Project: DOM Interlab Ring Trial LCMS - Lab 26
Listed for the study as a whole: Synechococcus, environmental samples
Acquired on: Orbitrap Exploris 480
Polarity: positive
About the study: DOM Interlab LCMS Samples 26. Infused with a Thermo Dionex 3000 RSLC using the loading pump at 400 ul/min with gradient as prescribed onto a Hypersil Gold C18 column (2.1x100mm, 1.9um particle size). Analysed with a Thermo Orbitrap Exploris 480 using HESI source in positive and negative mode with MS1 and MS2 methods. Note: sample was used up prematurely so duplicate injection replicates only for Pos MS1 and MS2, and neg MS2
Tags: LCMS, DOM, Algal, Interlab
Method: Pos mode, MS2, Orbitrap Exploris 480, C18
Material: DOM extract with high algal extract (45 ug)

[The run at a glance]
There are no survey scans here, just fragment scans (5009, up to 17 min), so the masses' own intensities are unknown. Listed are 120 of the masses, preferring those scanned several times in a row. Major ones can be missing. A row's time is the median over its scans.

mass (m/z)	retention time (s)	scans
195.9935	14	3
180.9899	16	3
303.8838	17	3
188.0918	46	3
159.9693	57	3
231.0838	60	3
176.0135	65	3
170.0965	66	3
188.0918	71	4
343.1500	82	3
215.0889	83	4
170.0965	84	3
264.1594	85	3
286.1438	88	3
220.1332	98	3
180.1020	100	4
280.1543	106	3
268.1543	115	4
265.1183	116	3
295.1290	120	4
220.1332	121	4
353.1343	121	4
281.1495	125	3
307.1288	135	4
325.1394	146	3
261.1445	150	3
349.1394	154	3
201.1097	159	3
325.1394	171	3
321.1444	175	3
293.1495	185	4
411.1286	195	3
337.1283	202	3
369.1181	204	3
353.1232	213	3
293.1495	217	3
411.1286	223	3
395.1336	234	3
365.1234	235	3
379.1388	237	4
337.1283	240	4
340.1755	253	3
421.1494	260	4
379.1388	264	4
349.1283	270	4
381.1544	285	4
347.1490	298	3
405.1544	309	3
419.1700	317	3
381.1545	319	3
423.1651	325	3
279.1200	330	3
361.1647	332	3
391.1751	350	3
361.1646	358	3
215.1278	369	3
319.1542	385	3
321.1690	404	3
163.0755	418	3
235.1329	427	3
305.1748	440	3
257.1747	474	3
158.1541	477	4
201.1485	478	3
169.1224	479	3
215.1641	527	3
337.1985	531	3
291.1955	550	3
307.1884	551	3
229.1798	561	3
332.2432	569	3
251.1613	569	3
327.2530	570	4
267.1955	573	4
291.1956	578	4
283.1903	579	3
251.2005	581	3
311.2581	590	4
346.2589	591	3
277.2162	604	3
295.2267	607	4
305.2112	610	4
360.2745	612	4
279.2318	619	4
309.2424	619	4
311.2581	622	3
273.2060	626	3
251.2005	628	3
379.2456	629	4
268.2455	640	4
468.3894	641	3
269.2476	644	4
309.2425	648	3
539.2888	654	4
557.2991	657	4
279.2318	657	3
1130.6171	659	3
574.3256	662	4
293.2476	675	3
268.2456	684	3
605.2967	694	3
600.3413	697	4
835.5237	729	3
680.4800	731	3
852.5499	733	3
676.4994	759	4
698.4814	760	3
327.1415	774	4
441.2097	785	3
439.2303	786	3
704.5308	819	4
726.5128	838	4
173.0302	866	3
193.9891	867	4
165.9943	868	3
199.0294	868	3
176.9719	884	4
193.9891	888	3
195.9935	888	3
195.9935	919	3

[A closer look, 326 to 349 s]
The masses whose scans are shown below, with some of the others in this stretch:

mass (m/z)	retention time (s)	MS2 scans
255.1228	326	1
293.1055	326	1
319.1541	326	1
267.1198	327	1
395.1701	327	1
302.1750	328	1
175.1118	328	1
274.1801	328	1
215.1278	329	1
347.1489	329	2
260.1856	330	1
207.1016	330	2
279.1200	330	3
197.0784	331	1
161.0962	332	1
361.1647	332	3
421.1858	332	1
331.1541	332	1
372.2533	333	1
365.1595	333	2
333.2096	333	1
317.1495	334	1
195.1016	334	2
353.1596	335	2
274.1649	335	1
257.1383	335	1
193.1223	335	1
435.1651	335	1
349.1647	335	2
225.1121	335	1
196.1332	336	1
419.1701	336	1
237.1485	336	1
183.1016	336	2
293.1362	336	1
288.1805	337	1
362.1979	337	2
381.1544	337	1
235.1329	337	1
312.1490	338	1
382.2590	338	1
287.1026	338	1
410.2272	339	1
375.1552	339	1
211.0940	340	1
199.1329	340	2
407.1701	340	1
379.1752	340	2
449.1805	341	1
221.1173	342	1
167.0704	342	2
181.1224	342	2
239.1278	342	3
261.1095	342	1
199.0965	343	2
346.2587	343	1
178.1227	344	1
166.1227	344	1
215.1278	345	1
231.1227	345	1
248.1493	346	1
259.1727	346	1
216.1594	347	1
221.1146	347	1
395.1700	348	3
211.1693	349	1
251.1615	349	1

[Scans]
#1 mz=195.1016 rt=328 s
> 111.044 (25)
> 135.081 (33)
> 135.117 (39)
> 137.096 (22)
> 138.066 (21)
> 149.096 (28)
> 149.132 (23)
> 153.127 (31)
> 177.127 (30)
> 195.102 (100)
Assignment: Likely formula C11H14O3 ([M+H]+, ion C11H15O3+). Estimated probability 0.74.
Assigned peaks: 111.044 = C6H7O2+ loss of C5H8O; 135.081 = C9H11O+ loss of C2H4O2; 137.096 = C9H13O+ loss of C2H2O2; 149.096 = C10H13O+ loss of CH2O2; 195.102 = C11H15O3+ precursor

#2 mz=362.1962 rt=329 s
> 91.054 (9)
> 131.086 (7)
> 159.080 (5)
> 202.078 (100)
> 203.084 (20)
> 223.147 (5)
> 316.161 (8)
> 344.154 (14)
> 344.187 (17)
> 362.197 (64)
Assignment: Ion formula probably C20H28NO5+.

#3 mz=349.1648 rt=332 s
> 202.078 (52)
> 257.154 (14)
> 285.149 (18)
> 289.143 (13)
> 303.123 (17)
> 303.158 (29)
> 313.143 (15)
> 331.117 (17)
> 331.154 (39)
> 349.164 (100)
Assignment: Likely formula C19H24O6 ([M+H]+, ion C19H25O6+). Estimated probability 0.85.
Assigned peaks: 257.154 = C17H21O2+ loss of C2H4O4; 285.149 = C18H21O3+ loss of CH2O2 + H2O; 289.143 = C17H21O4+ loss of C2H4O2; 303.123 = C17H19O5+ loss of C2H6O; 303.158 = C18H23O4+ loss of CH2O2; 313.143 = C19H21O4+ loss of 2 H2O; 331.154 = C19H23O5+ loss of H2O; 349.164 = C19H25O6+ precursor

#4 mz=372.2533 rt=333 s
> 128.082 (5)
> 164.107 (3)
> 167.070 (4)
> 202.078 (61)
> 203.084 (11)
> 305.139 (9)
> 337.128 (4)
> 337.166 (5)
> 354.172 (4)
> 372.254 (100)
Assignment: Fragments with one fitting formula: 167.070 C9H11O3+, 164.107 C10H14NO+, 128.082 C5H10N3O+. Formula candidates: C23H34NO3+ 0.17. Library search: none.

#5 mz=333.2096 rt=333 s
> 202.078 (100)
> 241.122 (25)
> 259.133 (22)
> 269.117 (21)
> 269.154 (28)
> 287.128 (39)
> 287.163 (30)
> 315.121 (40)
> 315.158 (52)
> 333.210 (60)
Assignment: No formula scored well. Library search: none.

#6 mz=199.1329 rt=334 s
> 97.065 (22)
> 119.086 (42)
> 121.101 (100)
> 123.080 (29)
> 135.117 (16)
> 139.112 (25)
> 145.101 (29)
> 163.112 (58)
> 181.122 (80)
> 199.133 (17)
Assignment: Likely formula C11H18O3 ([M+H]+, ion C11H19O3+). Estimated probability 0.89.
Assigned peaks: 97.065 = C6H9O+ loss of C5H10O2; 119.086 = C9H11+; 135.117 = C10H15+ loss of CH2O2 + H2O; 139.112 = C9H15O+ loss of C2H4O2; 145.101 = C11H13+ loss of 3 H2O; 163.112 = C11H15O+ loss of 2 H2O; 181.122 = C11H17O2+ loss of H2O; 199.133 = C11H19O3+ precursor

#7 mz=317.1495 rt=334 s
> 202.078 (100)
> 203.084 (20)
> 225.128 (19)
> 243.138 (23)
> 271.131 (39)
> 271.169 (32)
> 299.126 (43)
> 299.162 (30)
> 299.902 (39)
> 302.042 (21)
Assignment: Ion formula probably C17H21N2O4+. This spectrum alone may not be enough to confirm it. Estimated probability 0.69.
Assigned peaks: 225.128 = C16H17O+ loss of CH4N2O3; 243.138 = C16H19O2+ loss of CH2N2O2

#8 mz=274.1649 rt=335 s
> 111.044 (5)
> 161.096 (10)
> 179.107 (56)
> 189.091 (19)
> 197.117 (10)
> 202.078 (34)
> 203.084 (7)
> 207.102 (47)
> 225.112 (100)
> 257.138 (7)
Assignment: Composition C13H24NO5+; not identified further. Estimated probability 1.00.
Assigned peaks: 111.044 = C6H7O2+ loss of C7H17NO3; 161.096 = C11H13O+; 179.107 = C11H15O2+; 189.091 = C12H13O2+; 197.117 = C11H17O3+ loss of C2H7NO2; 207.102 = C12H15O3+; 225.112 = C12H17O4+; 257.138 = C13H21O5+ loss of NH3

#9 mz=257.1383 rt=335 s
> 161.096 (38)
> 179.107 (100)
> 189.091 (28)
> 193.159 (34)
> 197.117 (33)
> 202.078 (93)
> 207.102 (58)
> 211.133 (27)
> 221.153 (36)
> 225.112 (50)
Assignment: Likely formula C13H20O5 ([M+H]+, ion C13H21O5+). Estimated probability 0.84.
Assigned peaks: 161.096 = C11H13O+; 179.107 = C11H15O2+ loss of C2H6O3; 189.091 = C12H13O2+; 197.117 = C11H17O3+ loss of C2H4O2; 207.102 = C12H15O3+; 211.133 = C12H19O3+ loss of CH2O2; 225.112 = C12H17O4+ loss of CH4O

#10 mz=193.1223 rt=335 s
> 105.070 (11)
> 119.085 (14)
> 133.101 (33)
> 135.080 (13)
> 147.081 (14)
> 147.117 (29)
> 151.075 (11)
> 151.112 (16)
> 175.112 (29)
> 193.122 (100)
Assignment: Composition C12H17O2+; not identified further. Estimated probability 1.00.
Assigned peaks: 105.070 = C8H9+ loss of C4H8O2; 119.085 = C9H11+ loss of C3H6O2; 133.101 = C10H13+ loss of C2H4O2; 135.080 = C9H11O+ loss of C3H6O; 147.081 = C10H11O+ loss of C2H6O; 147.117 = C11H15+ loss of CH2O2; 151.075 = C9H11O2+ loss of C3H6; 151.112 = C10H15O+ loss of C2H2O; 175.112 = C12H15O+ loss of H2O; 193.122 = C12H17O2+ precursor

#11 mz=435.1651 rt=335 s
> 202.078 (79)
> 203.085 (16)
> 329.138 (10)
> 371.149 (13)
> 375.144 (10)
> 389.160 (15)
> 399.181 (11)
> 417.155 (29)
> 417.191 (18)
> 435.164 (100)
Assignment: Ion formula probably C22H27O9+. Estimated probability 0.75.
Assigned peaks: 329.138 = C19H21O5+ loss of C3H6O4; 371.149 = C21H23O6+ loss of CH2O2 + H2O; 375.144 = C20H23O7+ loss of C2H4O2; 389.160 = C21H25O7+ loss of CH2O2; 417.155 = C22H25O8+ loss of H2O; 435.164 = C22H27O9+ precursor

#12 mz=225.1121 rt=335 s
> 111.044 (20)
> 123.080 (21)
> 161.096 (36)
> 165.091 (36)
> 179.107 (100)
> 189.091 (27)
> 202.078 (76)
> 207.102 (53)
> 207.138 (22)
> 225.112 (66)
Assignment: Composition C12H17O4+; not identified further. Estimated probability 1.00.
Assigned peaks: 111.044 = C6H7O2+ loss of C6H10O2; 161.096 = C11H13O+ loss of CH2O2 + H2O; 165.091 = C10H13O2+ loss of C2H4O2; 179.107 = C11H15O2+ loss of CH2O2; 189.091 = C12H13O2+ loss of 2 H2O; 207.102 = C12H15O3+ loss of H2O; 225.112 = C12H17O4+ precursor

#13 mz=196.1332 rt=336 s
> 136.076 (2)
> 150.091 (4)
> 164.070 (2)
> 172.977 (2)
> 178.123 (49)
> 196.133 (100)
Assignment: Composition C11H18NO2+; not identified further. Estimated probability 1.00.
Assigned peaks: 150.091 = C9H12NO+ loss of C2H6O; 178.123 = C11H16NO+ loss of H2O; 196.133 = C11H18NO2+ precursor

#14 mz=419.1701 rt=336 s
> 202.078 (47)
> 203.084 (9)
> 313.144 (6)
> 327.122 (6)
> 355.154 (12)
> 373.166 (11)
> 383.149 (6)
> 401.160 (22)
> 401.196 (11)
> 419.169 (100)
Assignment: Likely formula C22H26O8 ([M+H]+, ion C22H27O8+). Estimated probability 0.79.
Assigned peaks: 313.144 = C19H21O4+ loss of C3H6O4; 327.122 = C19H19O5+ loss of C3H8O3; 355.154 = C21H23O5+ loss of CH2O2 + H2O; 373.166 = C21H25O6+ loss of CH2O2; 383.149 = C22H23O6+ loss of 2 H2O; 401.160 = C22H25O7+ loss of H2O; 419.169 = C22H27O8+ precursor

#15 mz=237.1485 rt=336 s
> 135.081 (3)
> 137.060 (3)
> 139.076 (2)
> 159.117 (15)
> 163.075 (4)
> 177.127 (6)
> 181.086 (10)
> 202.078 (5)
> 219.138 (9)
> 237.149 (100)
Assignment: Composition C14H21O3+; not identified further. Estimated probability 1.00.
Assigned peaks: 135.081 = C9H11O+ loss of C5H10O2; 137.060 = C8H9O2+ loss of C6H12O; 139.076 = C8H11O2+ loss of C6H10O; 159.117 = C12H15+ loss of C2H6O3; 163.075 = C10H11O2+ loss of C4H10O; 177.127 = C12H17O+ loss of C2H4O2; 181.086 = C10H13O3+ loss of C4H8; 219.138 = C14H19O2+ loss of H2O; 237.149 = C14H21O3+ precursor

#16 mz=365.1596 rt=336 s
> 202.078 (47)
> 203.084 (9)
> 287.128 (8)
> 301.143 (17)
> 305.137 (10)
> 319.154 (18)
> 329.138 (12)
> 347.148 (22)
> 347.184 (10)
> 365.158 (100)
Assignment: Likely formula C19H24O7 ([M+H]+, ion C19H25O7+). Estimated probability 0.72.
Assigned peaks: 287.128 = C17H19O4+ loss of C2H6O3; 301.143 = C18H21O4+ loss of CH2O2 + H2O; 319.154 = C18H23O5+ loss of CH2O2; 329.138 = C19H21O5+ loss of 2 H2O; 347.148 = C19H23O6+ loss of H2O; 365.158 = C19H25O7+ precursor

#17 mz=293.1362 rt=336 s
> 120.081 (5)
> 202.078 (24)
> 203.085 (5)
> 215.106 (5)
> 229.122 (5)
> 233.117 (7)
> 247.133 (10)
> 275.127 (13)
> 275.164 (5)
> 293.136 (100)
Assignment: Fragments with one fitting formula: 120.081 C8H10N+. No formula scored well. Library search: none.

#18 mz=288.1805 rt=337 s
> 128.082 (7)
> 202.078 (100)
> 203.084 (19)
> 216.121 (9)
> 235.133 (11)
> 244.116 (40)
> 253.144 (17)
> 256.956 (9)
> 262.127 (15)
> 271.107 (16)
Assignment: Composition C14H26NO5+; not identified further. A better scan would help confirm this.

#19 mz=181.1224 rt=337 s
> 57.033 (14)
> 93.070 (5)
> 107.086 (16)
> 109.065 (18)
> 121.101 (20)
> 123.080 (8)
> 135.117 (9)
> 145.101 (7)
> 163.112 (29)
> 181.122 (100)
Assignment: Composition C11H17O2+; not identified further. Estimated probability 1.00.
Assigned peaks: 57.033 = C3H5O+ loss of C8H12O; 93.070 = C7H9+ loss of C4H8O2; 107.086 = C8H11+ loss of C3H6O2; 109.065 = C7H9O+ loss of C4H8O; 135.117 = C10H15+ loss of CH2O2; 145.101 = C11H13+ loss of 2 H2O; 163.112 = C11H15O+ loss of H2O; 181.122 = C11H17O2+ precursor

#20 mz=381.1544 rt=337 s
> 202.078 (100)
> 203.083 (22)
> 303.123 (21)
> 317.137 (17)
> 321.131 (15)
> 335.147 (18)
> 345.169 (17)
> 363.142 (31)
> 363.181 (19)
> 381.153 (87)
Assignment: Likely formula C19H24O8 ([M+H]+, ion C19H25O8+). Estimated probability 0.83.
Assigned peaks: 303.123 = C17H19O5+ loss of C2H6O3; 317.137 = C18H21O5+ loss of CH2O2 + H2O; 381.153 = C19H25O8+ precursor

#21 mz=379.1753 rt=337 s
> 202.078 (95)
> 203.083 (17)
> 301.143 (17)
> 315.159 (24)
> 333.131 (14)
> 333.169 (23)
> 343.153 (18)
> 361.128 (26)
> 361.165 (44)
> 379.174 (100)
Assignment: Likely formula C20H26O7 ([M+H]+, ion C20H27O7+). Estimated probability 0.87.
Structure candidates for C20H26O7 [M+H]+, most likely first: Chaparrinone, CC1=CC(=O)C(O)C2(C)C1CC1OC(=O)CC3C(C)C(O)C4(O)OCC13C42, p=0.19; not listed, p=0.81
Assigned peaks: 301.143 = C18H21O4+ loss of C2H6O3; 315.159 = C19H23O4+ loss of CH2O2 + H2O; 333.169 = C19H25O5+ loss of CH2O2; 343.153 = C20H23O5+ loss of 2 H2O; 361.165 = C20H25O6+ loss of H2O; 379.174 = C20H27O7+ precursor

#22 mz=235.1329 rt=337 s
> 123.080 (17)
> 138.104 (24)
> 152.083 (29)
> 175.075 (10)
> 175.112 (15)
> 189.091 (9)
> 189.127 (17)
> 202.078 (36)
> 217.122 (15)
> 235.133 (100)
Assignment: Likely formula C14H18O3 ([M+H]+, ion C14H19O3+). Estimated probability 0.78.
Assigned peaks: 152.083 = C9H12O2+•; 175.075 = C11H11O2+ loss of C3H8O; 175.112 = C12H15O+ loss of C2H4O2; 189.091 = C12H13O2+ loss of C2H6O; 189.127 = C13H17O+ loss of CH2O2; 217.122 = C14H17O2+ loss of H2O; 235.133 = C14H19O3+ precursor

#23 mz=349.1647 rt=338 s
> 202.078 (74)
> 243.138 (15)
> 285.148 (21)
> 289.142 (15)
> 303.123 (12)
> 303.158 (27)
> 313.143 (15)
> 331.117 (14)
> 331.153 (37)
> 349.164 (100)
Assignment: Composition C19H25O6+; not identified further. Estimated probability 1.00.
Assigned peaks: 243.138 = C16H19O2+ loss of C3H6O4; 285.148 = C18H21O3+ loss of CH2O2 + H2O; 303.123 = C17H19O5+ loss of C2H6O; 303.158 = C18H23O4+ loss of CH2O2; 313.143 = C19H21O4+ loss of 2 H2O; 331.153 = C19H23O5+ loss of H2O; 349.164 = C19H25O6+ precursor

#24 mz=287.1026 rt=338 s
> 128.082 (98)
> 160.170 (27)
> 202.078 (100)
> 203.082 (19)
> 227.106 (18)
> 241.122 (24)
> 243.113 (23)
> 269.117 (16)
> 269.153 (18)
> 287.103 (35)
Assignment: Precursor loses CO2 to 243.113. Fragments with one fitting formula: 128.082 C5H10N3O+. No formula scored well. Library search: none.

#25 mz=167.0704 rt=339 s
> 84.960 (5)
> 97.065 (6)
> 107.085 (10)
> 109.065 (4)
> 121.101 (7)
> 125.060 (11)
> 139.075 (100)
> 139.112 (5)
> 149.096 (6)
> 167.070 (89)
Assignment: Composition C9H11O3+; not identified further. Estimated probability 1.00.
Assigned peaks: 97.065 = C6H9O+ loss of C3H2O2; 125.060 = C7H9O2+ loss of C2H2O; 139.075 = C8H11O2+ loss of CO; 167.070 = C9H11O3+ precursor

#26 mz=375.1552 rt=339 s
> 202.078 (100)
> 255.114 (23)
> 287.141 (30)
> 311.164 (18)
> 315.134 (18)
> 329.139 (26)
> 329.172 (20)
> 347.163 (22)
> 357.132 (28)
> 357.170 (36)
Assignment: Precursor loses C2H4O2 to 315.134. No formula scored well. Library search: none.

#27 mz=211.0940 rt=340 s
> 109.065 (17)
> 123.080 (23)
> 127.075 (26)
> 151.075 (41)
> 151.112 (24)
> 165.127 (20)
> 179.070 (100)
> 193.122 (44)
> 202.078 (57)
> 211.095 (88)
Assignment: Composition C9H16NaO4+; not identified further. This ion alone may not settle the call.

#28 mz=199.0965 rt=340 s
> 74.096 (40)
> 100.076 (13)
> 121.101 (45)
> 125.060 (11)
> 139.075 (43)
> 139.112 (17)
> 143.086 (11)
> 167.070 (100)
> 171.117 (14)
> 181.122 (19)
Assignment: Likely formula C10H14O4 ([M+H]+, ion C10H15O4+). Estimated probability 0.88.
Assigned peaks: 125.060 = C7H9O2+ loss of C3H6O2; 139.075 = C8H11O2+ loss of C2H4O2; 167.070 = C9H11O3+ loss of CH4O

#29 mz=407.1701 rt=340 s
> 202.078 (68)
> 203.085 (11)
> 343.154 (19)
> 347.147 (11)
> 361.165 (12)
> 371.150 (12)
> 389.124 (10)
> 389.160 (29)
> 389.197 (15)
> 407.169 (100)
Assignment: Likely formula C21H26O8 ([M+H]+, ion C21H27O8+). Estimated probability 0.80.
Assigned peaks: 343.154 = C20H23O5+ loss of CH2O2 + H2O; 361.165 = C20H25O6+ loss of CH2O2; 371.150 = C21H23O6+ loss of 2 H2O; 389.160 = C21H25O7+ loss of H2O; 407.169 = C21H27O8+ precursor

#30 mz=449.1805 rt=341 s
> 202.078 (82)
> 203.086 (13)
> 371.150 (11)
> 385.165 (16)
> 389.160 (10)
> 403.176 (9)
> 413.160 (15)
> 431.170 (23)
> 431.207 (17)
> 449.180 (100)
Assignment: Composition C23H29O9+; not identified further. Estimated probability 0.97.
Assigned peaks: 371.150 = C21H23O6+ loss of C2H6O3; 385.165 = C22H25O6+ loss of CH2O2 + H2O; 389.160 = C21H25O7+ loss of C2H4O2; 403.176 = C22H27O7+ loss of CH2O2; 413.160 = C23H25O7+ loss of 2 H2O; 431.170 = C23H27O8+ loss of H2O; 449.180 = C23H29O9+ precursor

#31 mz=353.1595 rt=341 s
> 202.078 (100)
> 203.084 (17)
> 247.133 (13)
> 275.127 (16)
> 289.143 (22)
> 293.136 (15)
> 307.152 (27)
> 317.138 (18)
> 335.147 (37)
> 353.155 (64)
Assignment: Precursor loses 2 H2O to 317.138, CH2O2 + H2O to 289.143. No formula scored well. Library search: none.

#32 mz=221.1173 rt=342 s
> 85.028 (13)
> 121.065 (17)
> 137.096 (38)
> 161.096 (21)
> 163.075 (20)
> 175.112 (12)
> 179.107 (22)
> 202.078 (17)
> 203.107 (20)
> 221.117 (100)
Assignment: Composition C13H17O3+; not identified further. Estimated probability 1.00.
Assigned peaks: 85.028 = C4H5O2+ loss of C9H12O; 121.065 = C8H9O+ loss of C5H8O2; 137.096 = C9H13O+ loss of C4H4O2; 161.096 = C11H13O+ loss of C2H4O2; 163.075 = C10H11O2+ loss of C3H6O; 175.112 = C12H15O+ loss of CH2O2; 179.107 = C11H15O2+ loss of C2H2O; 203.107 = C13H15O2+ loss of H2O; 221.117 = C13H17O3+ precursor

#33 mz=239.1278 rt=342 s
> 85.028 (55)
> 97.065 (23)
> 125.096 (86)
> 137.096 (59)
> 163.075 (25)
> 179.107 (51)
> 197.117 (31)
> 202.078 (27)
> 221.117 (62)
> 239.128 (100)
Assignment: Composition C13H19O4+; not identified further. Estimated probability 0.99.
Assigned peaks: 85.028 = C4H5O2+ loss of C9H14O2; 97.065 = C6H9O+ loss of C7H10O3; 125.096 = C8H13O+ loss of C5H6O3; 137.096 = C9H13O+ loss of C4H6O3; 163.075 = C10H11O2+ loss of C3H8O2; 179.107 = C11H15O2+ loss of C2H4O2; 197.117 = C11H17O3+ loss of C2H2O; 221.117 = C13H17O3+ loss of H2O; 239.128 = C13H19O4+ precursor

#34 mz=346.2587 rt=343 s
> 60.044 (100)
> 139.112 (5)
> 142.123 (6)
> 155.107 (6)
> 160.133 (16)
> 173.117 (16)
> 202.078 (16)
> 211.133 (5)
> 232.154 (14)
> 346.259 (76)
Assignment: Formula candidates: C18H36NO5+ 0.90. Top candidate: [M+H]+ of C18H35NO5. Assuming C18H36NO5+: fragment formulas: 232.154 C11H22NO4+, 173.117 C9H17O3+, 160.133 C8H18NO2+, 155.107 C9H15O2+, 142.123 C8H16NO+, 139.112 C9H15O+, 60.044 C2H6NO+. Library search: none.

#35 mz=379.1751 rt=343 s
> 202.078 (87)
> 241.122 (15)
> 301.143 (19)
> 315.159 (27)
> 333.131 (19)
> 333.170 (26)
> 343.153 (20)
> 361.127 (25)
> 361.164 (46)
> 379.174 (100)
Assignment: Likely formula C20H26O7 ([M+H]+, ion C20H27O7+). Estimated probability 0.92.
Structure candidates for C20H26O7 [M+H]+, most likely first: Chaparrinone, CC1=CC(=O)C(O)C2(C)C1CC1OC(=O)CC3C(C)C(O)C4(O)OCC13C42, p=0.15; not listed, p=0.85
Assigned peaks: 241.122 = C16H17O2+ loss of C4H10O5; 301.143 = C18H21O4+ loss of C2H6O3; 315.159 = C19H23O4+ loss of CH2O2 + H2O; 333.170 = C19H25O5+ loss of CH2O2; 343.153 = C20H23O5+ loss of 2 H2O; 361.164 = C20H25O6+ loss of H2O; 379.174 = C20H27O7+ precursor

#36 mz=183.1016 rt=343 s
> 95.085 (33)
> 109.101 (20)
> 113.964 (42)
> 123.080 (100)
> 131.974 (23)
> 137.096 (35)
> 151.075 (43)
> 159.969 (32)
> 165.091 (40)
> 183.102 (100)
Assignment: Composition C10H15O3+; not identified further. Estimated probability 0.98.
Assigned peaks: 95.085 = C7H11+ loss of C3H4O3; 109.101 = C8H13+ loss of C2H2O3; 137.096 = C9H13O+ loss of CH2O2; 151.075 = C9H11O2+ loss of CH4O; 165.091 = C10H13O2+ loss of H2O; 183.102 = C10H15O3+ precursor

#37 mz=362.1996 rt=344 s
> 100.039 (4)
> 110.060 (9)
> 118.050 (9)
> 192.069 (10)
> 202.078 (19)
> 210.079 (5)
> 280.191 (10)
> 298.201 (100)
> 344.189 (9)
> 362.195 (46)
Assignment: Fragments with one fitting formula: 118.050 C4H8NO3+, 110.060 C6H8NO+. Formula candidates: C17H32NO5S+ 0.45. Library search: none.

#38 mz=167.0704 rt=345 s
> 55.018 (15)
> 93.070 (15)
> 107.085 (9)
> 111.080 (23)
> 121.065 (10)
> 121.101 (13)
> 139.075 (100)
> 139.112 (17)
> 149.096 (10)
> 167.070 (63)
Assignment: Composition C9H11O3+; not identified further. Estimated probability 1.00.
Assigned peaks: 55.018 = C3H3O+ loss of C6H8O2; 93.070 = C7H9+ loss of C2H2O3; 111.080 = C7H11O+ loss of C2O2; 121.065 = C8H9O+ loss of CH2O2; 139.075 = C8H11O2+ loss of CO; 167.070 = C9H11O3+ precursor

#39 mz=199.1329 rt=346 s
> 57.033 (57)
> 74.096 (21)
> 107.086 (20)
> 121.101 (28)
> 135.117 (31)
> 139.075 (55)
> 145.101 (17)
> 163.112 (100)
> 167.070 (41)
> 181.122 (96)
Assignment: Composition C11H19O3+; not identified further. Estimated probability 1.00.
Assigned peaks: 57.033 = C3H5O+ loss of C8H14O2; 107.086 = C8H11+ loss of C3H8O3; 135.117 = C10H15+ loss of CH2O2 + H2O; 139.075 = C8H11O2+ loss of C3H8O; 145.101 = C11H13+ loss of 3 H2O; 163.112 = C11H15O+ loss of 2 H2O; 181.122 = C11H17O2+ loss of H2O

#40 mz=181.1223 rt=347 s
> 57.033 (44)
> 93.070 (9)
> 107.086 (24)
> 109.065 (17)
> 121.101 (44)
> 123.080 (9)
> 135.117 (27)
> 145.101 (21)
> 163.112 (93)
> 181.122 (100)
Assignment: [M+H]+ of C11H16O2. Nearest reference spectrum Dihydroactinidiolide, C12(C)CCCC(C)(C)C1=CC(=O)O2; the fit is partial, so an isomer is as likely.
Assigned peaks: 93.070 = C7H9+ loss of C4H8O2; 107.086 = C8H11+ loss of C3H6O2; 135.117 = C10H15+ loss of CH2O2; 145.101 = C11H13+ loss of 2 H2O; 163.112 = C11H15O+ loss of H2O; 181.122 = C11H17O2+ precursor

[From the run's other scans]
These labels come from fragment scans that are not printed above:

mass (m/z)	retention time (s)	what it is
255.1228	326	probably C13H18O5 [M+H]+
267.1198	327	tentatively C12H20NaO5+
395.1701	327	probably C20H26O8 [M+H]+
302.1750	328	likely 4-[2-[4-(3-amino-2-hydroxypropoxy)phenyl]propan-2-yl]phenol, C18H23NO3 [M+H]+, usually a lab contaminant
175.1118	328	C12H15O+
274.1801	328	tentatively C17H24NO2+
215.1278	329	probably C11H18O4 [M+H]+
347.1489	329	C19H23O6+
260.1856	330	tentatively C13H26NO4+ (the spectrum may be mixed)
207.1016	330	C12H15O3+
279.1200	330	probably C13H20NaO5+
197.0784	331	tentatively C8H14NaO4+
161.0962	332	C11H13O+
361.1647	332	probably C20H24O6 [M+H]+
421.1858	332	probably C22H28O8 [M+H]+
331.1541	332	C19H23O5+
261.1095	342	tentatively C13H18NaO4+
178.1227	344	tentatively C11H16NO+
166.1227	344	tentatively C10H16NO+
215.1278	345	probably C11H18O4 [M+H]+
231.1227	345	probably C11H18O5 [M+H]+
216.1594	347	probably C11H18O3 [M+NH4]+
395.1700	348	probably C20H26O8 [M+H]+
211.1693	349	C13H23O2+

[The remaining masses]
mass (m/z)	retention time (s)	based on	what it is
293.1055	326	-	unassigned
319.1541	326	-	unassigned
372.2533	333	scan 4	unassigned
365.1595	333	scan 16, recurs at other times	probably C19H24O7 [M+H]+ (perhaps background, or a peak's tail)
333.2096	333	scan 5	unassigned
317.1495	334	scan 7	tentatively C17H21N2O4+
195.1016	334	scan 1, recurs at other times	probably C11H14O3 [M+H]+ (perhaps background, or a peak's tail)
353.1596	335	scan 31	unassigned
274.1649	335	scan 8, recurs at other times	C13H24NO5+ (perhaps background, or a peak's tail)
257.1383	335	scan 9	probably C13H20O5 [M+H]+
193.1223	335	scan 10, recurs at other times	C12H17O2+ (perhaps background, or a peak's tail)
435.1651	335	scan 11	tentatively C22H27O9+
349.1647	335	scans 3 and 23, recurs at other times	probably C19H24O6 [M+H]+ (perhaps background, or a peak's tail)
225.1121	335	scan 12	C12H17O4+
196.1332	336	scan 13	C11H18NO2+
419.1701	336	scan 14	probably C22H26O8 [M+H]+
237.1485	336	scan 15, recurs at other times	C14H21O3+ (perhaps background, or a peak's tail)
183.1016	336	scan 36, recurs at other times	C10H15O3+ (perhaps background, or a peak's tail)
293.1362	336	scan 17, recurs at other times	unassigned (perhaps background, or a peak's tail)
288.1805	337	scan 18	probably C14H26NO5+
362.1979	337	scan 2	tentatively C20H28NO5+
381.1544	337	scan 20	probably C19H24O8 [M+H]+
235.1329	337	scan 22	probably C14H18O3 [M+H]+
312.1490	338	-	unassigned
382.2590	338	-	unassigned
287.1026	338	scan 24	unassigned
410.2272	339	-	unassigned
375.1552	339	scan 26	unassigned
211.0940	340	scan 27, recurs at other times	probably C9H16NaO4+ (perhaps background, or a peak's tail)
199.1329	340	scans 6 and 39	probably C11H18O3 [M+H]+
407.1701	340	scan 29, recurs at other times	probably C21H26O8 [M+H]+ (perhaps background, or a peak's tail)
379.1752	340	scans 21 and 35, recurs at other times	probably C20H26O7 [M+H]+ (perhaps background, or a peak's tail)
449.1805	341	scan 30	C23H29O9+
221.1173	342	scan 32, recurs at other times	C13H17O3+ (perhaps background, or a peak's tail)
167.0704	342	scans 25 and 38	C9H11O3+
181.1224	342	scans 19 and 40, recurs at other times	tentatively Dihydroactinidiolide or an isomer, C11H16O2 [M+H]+ (perhaps background, or a peak's tail)
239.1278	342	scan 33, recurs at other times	C13H19O4+ (perhaps background, or a peak's tail)
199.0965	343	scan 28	probably C10H14O4 [M+H]+
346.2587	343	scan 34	unassigned
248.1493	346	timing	probably [M+NH4]+ of the molecule that gives 231.1227 (C11H18O5)
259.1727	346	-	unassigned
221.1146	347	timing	probably [M+Na]+ of the molecule that gives 216.1594 (C11H18O3)
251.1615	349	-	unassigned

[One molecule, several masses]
- At 345 s, 2 masses probably come from one molecule, C11H18O5: 231.1227 [M+H]+ and 248.1493 [M+NH4]+.
- At 347 s, 2 masses probably come from one molecule, C11H18O3: 216.1594 [M+NH4]+ and 221.1146 [M+Na]+.